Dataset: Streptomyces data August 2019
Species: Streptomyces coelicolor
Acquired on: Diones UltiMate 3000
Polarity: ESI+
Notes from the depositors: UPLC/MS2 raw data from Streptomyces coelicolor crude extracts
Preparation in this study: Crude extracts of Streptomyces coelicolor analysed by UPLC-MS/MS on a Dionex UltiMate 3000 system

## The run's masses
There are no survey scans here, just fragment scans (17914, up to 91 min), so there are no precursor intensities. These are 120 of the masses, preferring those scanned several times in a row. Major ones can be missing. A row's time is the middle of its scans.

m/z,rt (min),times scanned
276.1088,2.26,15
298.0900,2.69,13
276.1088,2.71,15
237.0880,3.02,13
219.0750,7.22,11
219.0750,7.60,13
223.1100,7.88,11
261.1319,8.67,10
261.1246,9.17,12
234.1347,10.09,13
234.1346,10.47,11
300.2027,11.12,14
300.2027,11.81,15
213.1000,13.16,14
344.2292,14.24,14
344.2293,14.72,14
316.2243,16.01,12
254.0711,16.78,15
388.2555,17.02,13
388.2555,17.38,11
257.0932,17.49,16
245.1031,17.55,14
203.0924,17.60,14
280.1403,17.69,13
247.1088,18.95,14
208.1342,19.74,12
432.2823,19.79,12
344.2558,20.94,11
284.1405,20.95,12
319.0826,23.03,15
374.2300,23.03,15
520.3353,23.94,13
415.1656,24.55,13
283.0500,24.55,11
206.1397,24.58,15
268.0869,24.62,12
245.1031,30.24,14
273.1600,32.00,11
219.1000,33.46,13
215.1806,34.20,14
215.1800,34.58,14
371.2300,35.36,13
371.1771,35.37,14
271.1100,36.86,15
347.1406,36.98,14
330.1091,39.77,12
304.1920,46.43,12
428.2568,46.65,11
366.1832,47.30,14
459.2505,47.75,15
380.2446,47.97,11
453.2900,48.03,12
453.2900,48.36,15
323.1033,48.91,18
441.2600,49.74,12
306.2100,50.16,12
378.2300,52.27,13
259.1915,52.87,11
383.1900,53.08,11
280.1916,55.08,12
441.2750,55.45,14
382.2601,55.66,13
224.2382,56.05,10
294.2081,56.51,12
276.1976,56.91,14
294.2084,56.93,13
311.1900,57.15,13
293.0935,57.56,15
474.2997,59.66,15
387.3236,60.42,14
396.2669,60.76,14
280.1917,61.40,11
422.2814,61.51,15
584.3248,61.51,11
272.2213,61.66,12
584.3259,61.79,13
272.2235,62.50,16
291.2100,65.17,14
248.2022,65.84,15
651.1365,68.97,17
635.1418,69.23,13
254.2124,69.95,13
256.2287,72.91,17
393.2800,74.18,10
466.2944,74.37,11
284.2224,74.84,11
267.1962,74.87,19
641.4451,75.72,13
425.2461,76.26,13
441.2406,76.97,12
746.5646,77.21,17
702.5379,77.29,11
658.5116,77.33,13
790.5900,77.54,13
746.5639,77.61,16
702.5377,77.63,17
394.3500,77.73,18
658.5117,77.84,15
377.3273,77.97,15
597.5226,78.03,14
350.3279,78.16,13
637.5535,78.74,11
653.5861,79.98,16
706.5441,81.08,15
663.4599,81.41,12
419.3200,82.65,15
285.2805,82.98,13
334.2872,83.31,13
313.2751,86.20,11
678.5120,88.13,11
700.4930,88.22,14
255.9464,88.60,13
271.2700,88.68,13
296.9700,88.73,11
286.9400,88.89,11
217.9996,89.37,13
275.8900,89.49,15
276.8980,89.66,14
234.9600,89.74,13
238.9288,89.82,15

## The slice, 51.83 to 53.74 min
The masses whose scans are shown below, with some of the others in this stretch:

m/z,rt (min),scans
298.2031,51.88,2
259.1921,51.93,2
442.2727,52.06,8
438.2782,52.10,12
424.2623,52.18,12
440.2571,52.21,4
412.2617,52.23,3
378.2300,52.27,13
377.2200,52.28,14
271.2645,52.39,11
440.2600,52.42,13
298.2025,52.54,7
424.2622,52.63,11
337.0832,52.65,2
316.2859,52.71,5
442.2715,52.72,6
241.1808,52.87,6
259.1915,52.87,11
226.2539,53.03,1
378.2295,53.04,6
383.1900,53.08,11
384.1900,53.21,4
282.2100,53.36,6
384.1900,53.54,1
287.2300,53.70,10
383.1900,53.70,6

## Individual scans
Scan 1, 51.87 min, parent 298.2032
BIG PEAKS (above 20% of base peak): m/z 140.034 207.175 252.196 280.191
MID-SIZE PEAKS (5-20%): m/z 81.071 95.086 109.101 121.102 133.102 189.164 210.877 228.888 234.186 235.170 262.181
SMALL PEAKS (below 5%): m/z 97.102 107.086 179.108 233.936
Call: Ion formula C16H28NO4+; adduct and structure open. Confidence 0.98.
Fragment ions:
  81.071: C6H9+
  95.086: C7H11+
  97.102: C7H13+
  107.086: C8H11+
  109.101: C8H13+
  121.102: C9H13+
  133.102: C10H13+
  140.034: C6H6NO3+
  179.108: C11H15O2+
  207.175: C14H23O+ (C2H5NO3 lost)
  234.186: C15H24NO+ (CH2O2 + H2O lost)
  235.170: C15H23O2+ (CH5NO2 lost)
  262.181: C16H24NO2+ (2 H2O lost)
  280.191: C16H26NO3+ (H2O lost)
Structure candidates for C16H27NO4 [M+H]+, most likely first:
  0.06 CCCCCCCCCC(O)=C1C(=O)NC(CCO)C1=O
  0.04 CCCCCCCCCCC(=O)C12OC1C(C)(O)NC2=O
  0.90 something else

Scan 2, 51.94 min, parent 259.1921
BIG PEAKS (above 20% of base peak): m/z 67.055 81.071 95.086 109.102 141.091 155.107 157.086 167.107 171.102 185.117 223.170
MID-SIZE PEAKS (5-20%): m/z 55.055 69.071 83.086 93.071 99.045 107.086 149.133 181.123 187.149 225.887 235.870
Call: Likely formula C14H26O4 ([M+H]+, ion C14H27O4+). Confidence 0.89.
Fragment ions:
  55.055: C4H7+
  67.055: C5H7+
  69.071: C5H9+
  81.071: C6H9+
  83.086: C6H11+
  93.071: C7H9+
  95.086: C7H11+
  99.045: C5H7O2+
  107.086: C8H11+
  109.102: C8H13+
  141.091: C8H13O2+
  149.133: C11H17+
  155.107: C9H15O2+
  157.086: C8H13O3+
  171.102: C9H15O3+ (C5H12O lost)
  181.123: C11H17O2+
  185.117: C10H17O3+ (C4H10O lost)
  187.149: C14H19+

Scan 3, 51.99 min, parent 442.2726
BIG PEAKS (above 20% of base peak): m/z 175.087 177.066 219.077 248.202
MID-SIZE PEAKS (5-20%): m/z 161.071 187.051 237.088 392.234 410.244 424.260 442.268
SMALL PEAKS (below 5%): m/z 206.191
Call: Best ion formula, uncertain: C25H36N3O4+. This scan alone may not settle the call. Confidence 0.80.
Fragment ions:
  175.087: C10H11N2O+
  177.066: C9H9N2O2+
  187.051: C10H7N2O2+
  206.191: C14H24N+
  237.088: C11H13N2O4+
  248.202: C16H26NO+
  442.268: C25H36N3O4+ precursor

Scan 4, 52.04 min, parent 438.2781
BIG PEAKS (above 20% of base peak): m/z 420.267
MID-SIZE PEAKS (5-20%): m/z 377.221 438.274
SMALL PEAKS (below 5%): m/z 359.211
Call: Formula candidates: C26H36N3O3+, score 0.10. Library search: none.

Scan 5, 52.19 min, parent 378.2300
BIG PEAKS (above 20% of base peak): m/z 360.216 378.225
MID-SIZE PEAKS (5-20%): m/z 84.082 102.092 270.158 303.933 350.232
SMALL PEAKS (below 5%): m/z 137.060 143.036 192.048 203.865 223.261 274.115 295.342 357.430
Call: Fragments with one fitting formula: 102.092 C5H12NO+, 84.082 C5H10N+. Often a marker: 84.082 (lysine or pipecolate immonium); isomers are possible. No formula scored well. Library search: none.

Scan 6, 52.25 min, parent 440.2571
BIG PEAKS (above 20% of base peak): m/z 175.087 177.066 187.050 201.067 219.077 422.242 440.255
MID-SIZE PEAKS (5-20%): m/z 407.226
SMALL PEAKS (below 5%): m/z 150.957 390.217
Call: Best ion formula, uncertain: C25H34N3O4+. Confidence 0.82.
Fragment ions:
  175.087: C10H11N2O+
  177.066: C9H9N2O2+
  187.050: C10H7N2O2+
  201.067: C11H9N2O2+
  440.255: C25H34N3O4+ precursor

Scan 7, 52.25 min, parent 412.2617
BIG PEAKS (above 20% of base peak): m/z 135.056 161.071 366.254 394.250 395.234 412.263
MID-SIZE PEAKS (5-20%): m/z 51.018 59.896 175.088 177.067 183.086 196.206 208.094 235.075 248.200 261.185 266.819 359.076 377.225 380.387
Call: Best ion formula, uncertain: C24H34N3O3+. This ion alone may not settle the call. Confidence 0.68.
Fragment ions:
  135.056: C7H7N2O+
  175.088: C10H11N2O+
  177.067: C9H9N2O2+
  196.206: C13H26N+
  261.185: C15H23N3O+•
  377.225: C24H29N2O2+ (H2O + NH3 lost)
  394.250: C24H32N3O2+ (H2O lost)
  395.234: C24H31N2O3+ (NH3 lost)
  412.263: C24H34N3O3+ precursor

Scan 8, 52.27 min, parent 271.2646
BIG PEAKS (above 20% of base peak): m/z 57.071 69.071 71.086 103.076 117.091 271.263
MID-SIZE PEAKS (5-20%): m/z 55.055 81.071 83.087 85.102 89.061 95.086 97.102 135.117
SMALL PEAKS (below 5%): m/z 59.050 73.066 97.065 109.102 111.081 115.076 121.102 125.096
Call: Fragments with one fitting formula: 117.091 C6H13O2+, 115.076 C6H11O2+, 103.076 C5H11O2+, 97.102 C7H13+, 89.061 C4H9O2+, 85.102 C6H13+, 71.086 C5H11+. Often a marker: 89.061 (polyethylene glycol unit); isomers are possible. No formula scored well. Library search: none.

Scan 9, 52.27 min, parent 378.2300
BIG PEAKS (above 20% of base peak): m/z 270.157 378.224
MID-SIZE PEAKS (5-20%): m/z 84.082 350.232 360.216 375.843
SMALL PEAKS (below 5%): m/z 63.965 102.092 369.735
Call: Fragments with one fitting formula: 102.092 C5H12NO+, 84.082 C5H10N+. Often a marker: 84.082 (lysine or pipecolate immonium); isomers are possible. No formula scored well. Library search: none.

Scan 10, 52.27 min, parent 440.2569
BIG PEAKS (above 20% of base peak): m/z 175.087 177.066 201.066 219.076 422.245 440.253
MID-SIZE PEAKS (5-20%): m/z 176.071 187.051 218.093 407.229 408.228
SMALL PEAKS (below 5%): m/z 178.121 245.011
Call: Best ion formula, uncertain: C25H34N3O4+. Confidence 0.82.
Fragment ions:
  175.087: C10H11N2O+
  176.071: C10H10NO2+
  177.066: C9H9N2O2+
  187.051: C10H7N2O2+
  218.093: C11H12N3O2+
  440.253: C25H34N3O4+ precursor

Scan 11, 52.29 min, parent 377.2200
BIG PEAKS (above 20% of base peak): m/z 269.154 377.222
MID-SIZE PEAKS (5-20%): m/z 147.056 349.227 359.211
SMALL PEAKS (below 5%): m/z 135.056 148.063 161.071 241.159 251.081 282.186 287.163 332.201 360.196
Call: Precursor loses H2O to 359.211. Fragments with one fitting formula: 148.063 C6H6N5+, 135.056 C7H7N2O+. No formula scored well. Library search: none.

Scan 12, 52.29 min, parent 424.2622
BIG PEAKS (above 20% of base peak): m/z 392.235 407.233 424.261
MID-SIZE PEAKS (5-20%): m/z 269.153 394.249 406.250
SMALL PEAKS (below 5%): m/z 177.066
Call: Best ion formula, uncertain: C25H34N3O3+. This scan alone may not settle the call.

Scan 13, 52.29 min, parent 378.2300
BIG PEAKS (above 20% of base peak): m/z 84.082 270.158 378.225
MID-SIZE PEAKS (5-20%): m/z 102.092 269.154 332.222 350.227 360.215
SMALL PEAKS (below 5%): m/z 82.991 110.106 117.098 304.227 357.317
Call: Fragments with one fitting formula: 102.092 C5H12NO+, 84.082 C5H10N+. Often a marker: 84.082 (lysine or pipecolate immonium); isomers are possible. No formula scored well. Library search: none.

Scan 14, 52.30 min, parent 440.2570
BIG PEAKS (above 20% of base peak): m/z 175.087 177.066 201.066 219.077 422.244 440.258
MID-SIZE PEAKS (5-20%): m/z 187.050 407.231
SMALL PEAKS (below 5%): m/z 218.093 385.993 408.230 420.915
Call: Best ion formula, uncertain: C25H34N3O4+. Confidence 0.82.
Fragment ions:
  175.087: C10H11N2O+
  177.066: C9H9N2O2+
  187.050: C10H7N2O2+
  218.093: C11H12N3O2+
  408.230: C24H30N3O3+ (CH4O lost)
  440.258: C25H34N3O4+ precursor

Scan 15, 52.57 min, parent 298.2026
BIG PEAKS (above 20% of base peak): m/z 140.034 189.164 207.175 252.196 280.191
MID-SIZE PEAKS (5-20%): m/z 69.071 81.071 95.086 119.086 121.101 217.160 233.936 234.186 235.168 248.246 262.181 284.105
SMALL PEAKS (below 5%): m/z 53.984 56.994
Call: Fragments with one fitting formula: 119.086 C9H11+, 95.086 C7H11+, 81.071 C6H9+. No formula scored well. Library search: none.

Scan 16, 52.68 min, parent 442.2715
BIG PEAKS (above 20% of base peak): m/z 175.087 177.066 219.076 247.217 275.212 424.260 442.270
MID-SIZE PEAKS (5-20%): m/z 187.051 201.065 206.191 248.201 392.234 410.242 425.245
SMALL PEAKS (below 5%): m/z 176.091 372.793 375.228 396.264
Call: Best ion formula, uncertain: C25H36N3O4+. This scan alone may not settle the call.

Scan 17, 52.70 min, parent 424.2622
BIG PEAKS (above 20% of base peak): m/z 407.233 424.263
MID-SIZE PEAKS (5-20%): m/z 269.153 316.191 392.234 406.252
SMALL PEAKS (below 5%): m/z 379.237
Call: Best ion formula, uncertain: C25H34N3O3+. This scan alone may not settle the call.

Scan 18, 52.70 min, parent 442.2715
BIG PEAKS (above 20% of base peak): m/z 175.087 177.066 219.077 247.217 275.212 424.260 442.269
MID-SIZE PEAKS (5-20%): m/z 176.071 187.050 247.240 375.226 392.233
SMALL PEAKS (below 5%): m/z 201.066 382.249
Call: Best ion formula, uncertain: C25H36N3O4+. This scan alone may not settle the call. Confidence 0.80.
Fragment ions:
  175.087: C10H11N2O+
  177.066: C9H9N2O2+
  187.050: C10H7N2O2+
  201.066: C11H9N2O2+
  219.077: C11H11N2O3+
  275.212: C17H27N2O+
  442.269: C25H36N3O4+ precursor

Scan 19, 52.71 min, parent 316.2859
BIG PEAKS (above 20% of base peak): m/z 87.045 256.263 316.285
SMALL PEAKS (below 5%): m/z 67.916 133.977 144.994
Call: Ion formula C18H38NO3+; adduct and structure open. Confidence 0.97.
Fragment ions:
  87.045: C4H7O2+
  316.285: C18H38NO3+ precursor

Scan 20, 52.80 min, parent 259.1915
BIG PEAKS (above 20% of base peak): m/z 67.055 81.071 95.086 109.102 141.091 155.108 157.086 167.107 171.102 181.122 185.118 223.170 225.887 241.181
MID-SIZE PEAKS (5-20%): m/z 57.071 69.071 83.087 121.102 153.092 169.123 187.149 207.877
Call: Likely formula C14H26O4 ([M+H]+, ion C14H27O4+). Confidence 0.89.
Fragment ions:
  57.071: C4H9+
  67.055: C5H7+
  69.071: C5H9+
  81.071: C6H9+
  83.087: C6H11+
  95.086: C7H11+
  109.102: C8H13+
  121.102: C9H13+
  141.091: C8H13O2+
  155.108: C9H15O2+
  169.123: C10H17O2+ (C4H10O2 lost)
  171.102: C9H15O3+ (C5H12O lost)
  185.118: C10H17O3+ (C4H10O lost)
  187.149: C14H19+
  241.181: C14H25O3+ (H2O lost)

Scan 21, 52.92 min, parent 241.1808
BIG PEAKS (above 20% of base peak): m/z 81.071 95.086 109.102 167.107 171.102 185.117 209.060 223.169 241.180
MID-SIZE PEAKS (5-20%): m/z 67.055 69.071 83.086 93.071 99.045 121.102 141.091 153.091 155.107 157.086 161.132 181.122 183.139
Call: Appears at about the same time as scan 20, and the two masses fit one molecule, C14H26O4, as [M+H]+ there and [M+H-H2O]+ here. That would make the ion C14H25O3+.
Fragment ions:
  67.055: C5H7+
  69.071: C5H9+
  81.071: C6H9+
  83.086: C6H11+
  93.071: C7H9+
  95.086: C7H11+
  99.045: C5H7O2+
  109.102: C8H13+
  121.102: C9H13+
  141.091: C8H13O2+
  153.091: C9H13O2+ (C5H12O lost)
  155.107: C9H15O2+ (C5H10O lost)
  157.086: C8H13O3+ (C6H12 lost)
  161.132: C12H17+
  167.107: C10H15O2+ (C4H10O lost)
  171.102: C9H15O3+ (C5H10 lost)
  183.139: C11H19O2+ (C3H6O lost)
  241.180: C14H25O3+ precursor

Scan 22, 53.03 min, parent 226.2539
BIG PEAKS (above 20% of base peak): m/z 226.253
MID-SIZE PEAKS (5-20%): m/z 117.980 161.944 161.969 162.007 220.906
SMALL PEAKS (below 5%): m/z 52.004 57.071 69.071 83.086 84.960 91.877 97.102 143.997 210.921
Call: Fragments with one fitting formula: 97.102 C7H13+, 83.086 C6H11+, 69.071 C5H9+. No formula scored well. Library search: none.

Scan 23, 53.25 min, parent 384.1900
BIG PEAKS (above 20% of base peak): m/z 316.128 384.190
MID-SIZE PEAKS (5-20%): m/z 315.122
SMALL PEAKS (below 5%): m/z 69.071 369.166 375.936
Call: Precursor loses C5H8 to 316.128. Fragments with one fitting formula: 69.071 C5H9+. No formula scored well. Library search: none.

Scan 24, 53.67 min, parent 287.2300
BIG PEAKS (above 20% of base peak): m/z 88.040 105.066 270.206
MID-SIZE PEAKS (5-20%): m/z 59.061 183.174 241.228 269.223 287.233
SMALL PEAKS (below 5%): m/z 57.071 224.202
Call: No formula scored well. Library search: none.

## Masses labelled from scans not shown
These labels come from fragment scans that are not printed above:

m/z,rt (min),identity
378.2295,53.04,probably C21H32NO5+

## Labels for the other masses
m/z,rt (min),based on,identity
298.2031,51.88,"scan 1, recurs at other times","C16H28NO4+ (perhaps background, or a peak's tail)"
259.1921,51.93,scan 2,probably C14H26O4 [M+H]+
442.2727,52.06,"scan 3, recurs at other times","tentatively C25H36N3O4+ (perhaps background, or a peak's tail)"
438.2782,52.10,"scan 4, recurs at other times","unknown (perhaps background, or a peak's tail)"
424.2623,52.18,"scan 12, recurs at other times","tentatively C25H34N3O3+ (perhaps background, or a peak's tail)"
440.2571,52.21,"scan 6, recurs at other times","tentatively C25H34N3O4+ (perhaps background, or a peak's tail)"
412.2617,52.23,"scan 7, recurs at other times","tentatively C24H34N3O3+ (perhaps background, or a peak's tail)"
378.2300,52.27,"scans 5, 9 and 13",unknown
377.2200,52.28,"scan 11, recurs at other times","unknown (perhaps background, or a peak's tail)"
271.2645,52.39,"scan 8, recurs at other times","unknown (perhaps background, or a peak's tail)"
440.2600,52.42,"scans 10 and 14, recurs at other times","tentatively C25H34N3O4+ (perhaps background, or a peak's tail)"
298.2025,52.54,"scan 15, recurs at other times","unknown (perhaps background, or a peak's tail)"
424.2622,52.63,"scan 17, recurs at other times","tentatively C25H34N3O3+ (perhaps background, or a peak's tail)"
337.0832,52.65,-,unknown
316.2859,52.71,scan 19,C18H38NO3+
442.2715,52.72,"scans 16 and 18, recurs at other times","tentatively C25H36N3O4+ (perhaps background, or a peak's tail)"
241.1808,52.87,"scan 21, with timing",probably [M+H-H2O]+ of the molecule that gives 259.1915 (C14H26O4)
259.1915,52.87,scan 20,probably C14H26O4 [M+H]+
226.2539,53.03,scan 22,unknown
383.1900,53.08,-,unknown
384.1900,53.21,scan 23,unknown
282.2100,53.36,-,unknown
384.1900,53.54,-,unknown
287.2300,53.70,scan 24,unknown
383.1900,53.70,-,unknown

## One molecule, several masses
- At 52.87 min, 2 masses probably come from one molecule, C14H26O4: 259.1915 [M+H]+ and 241.1808 [M+H-H2O]+.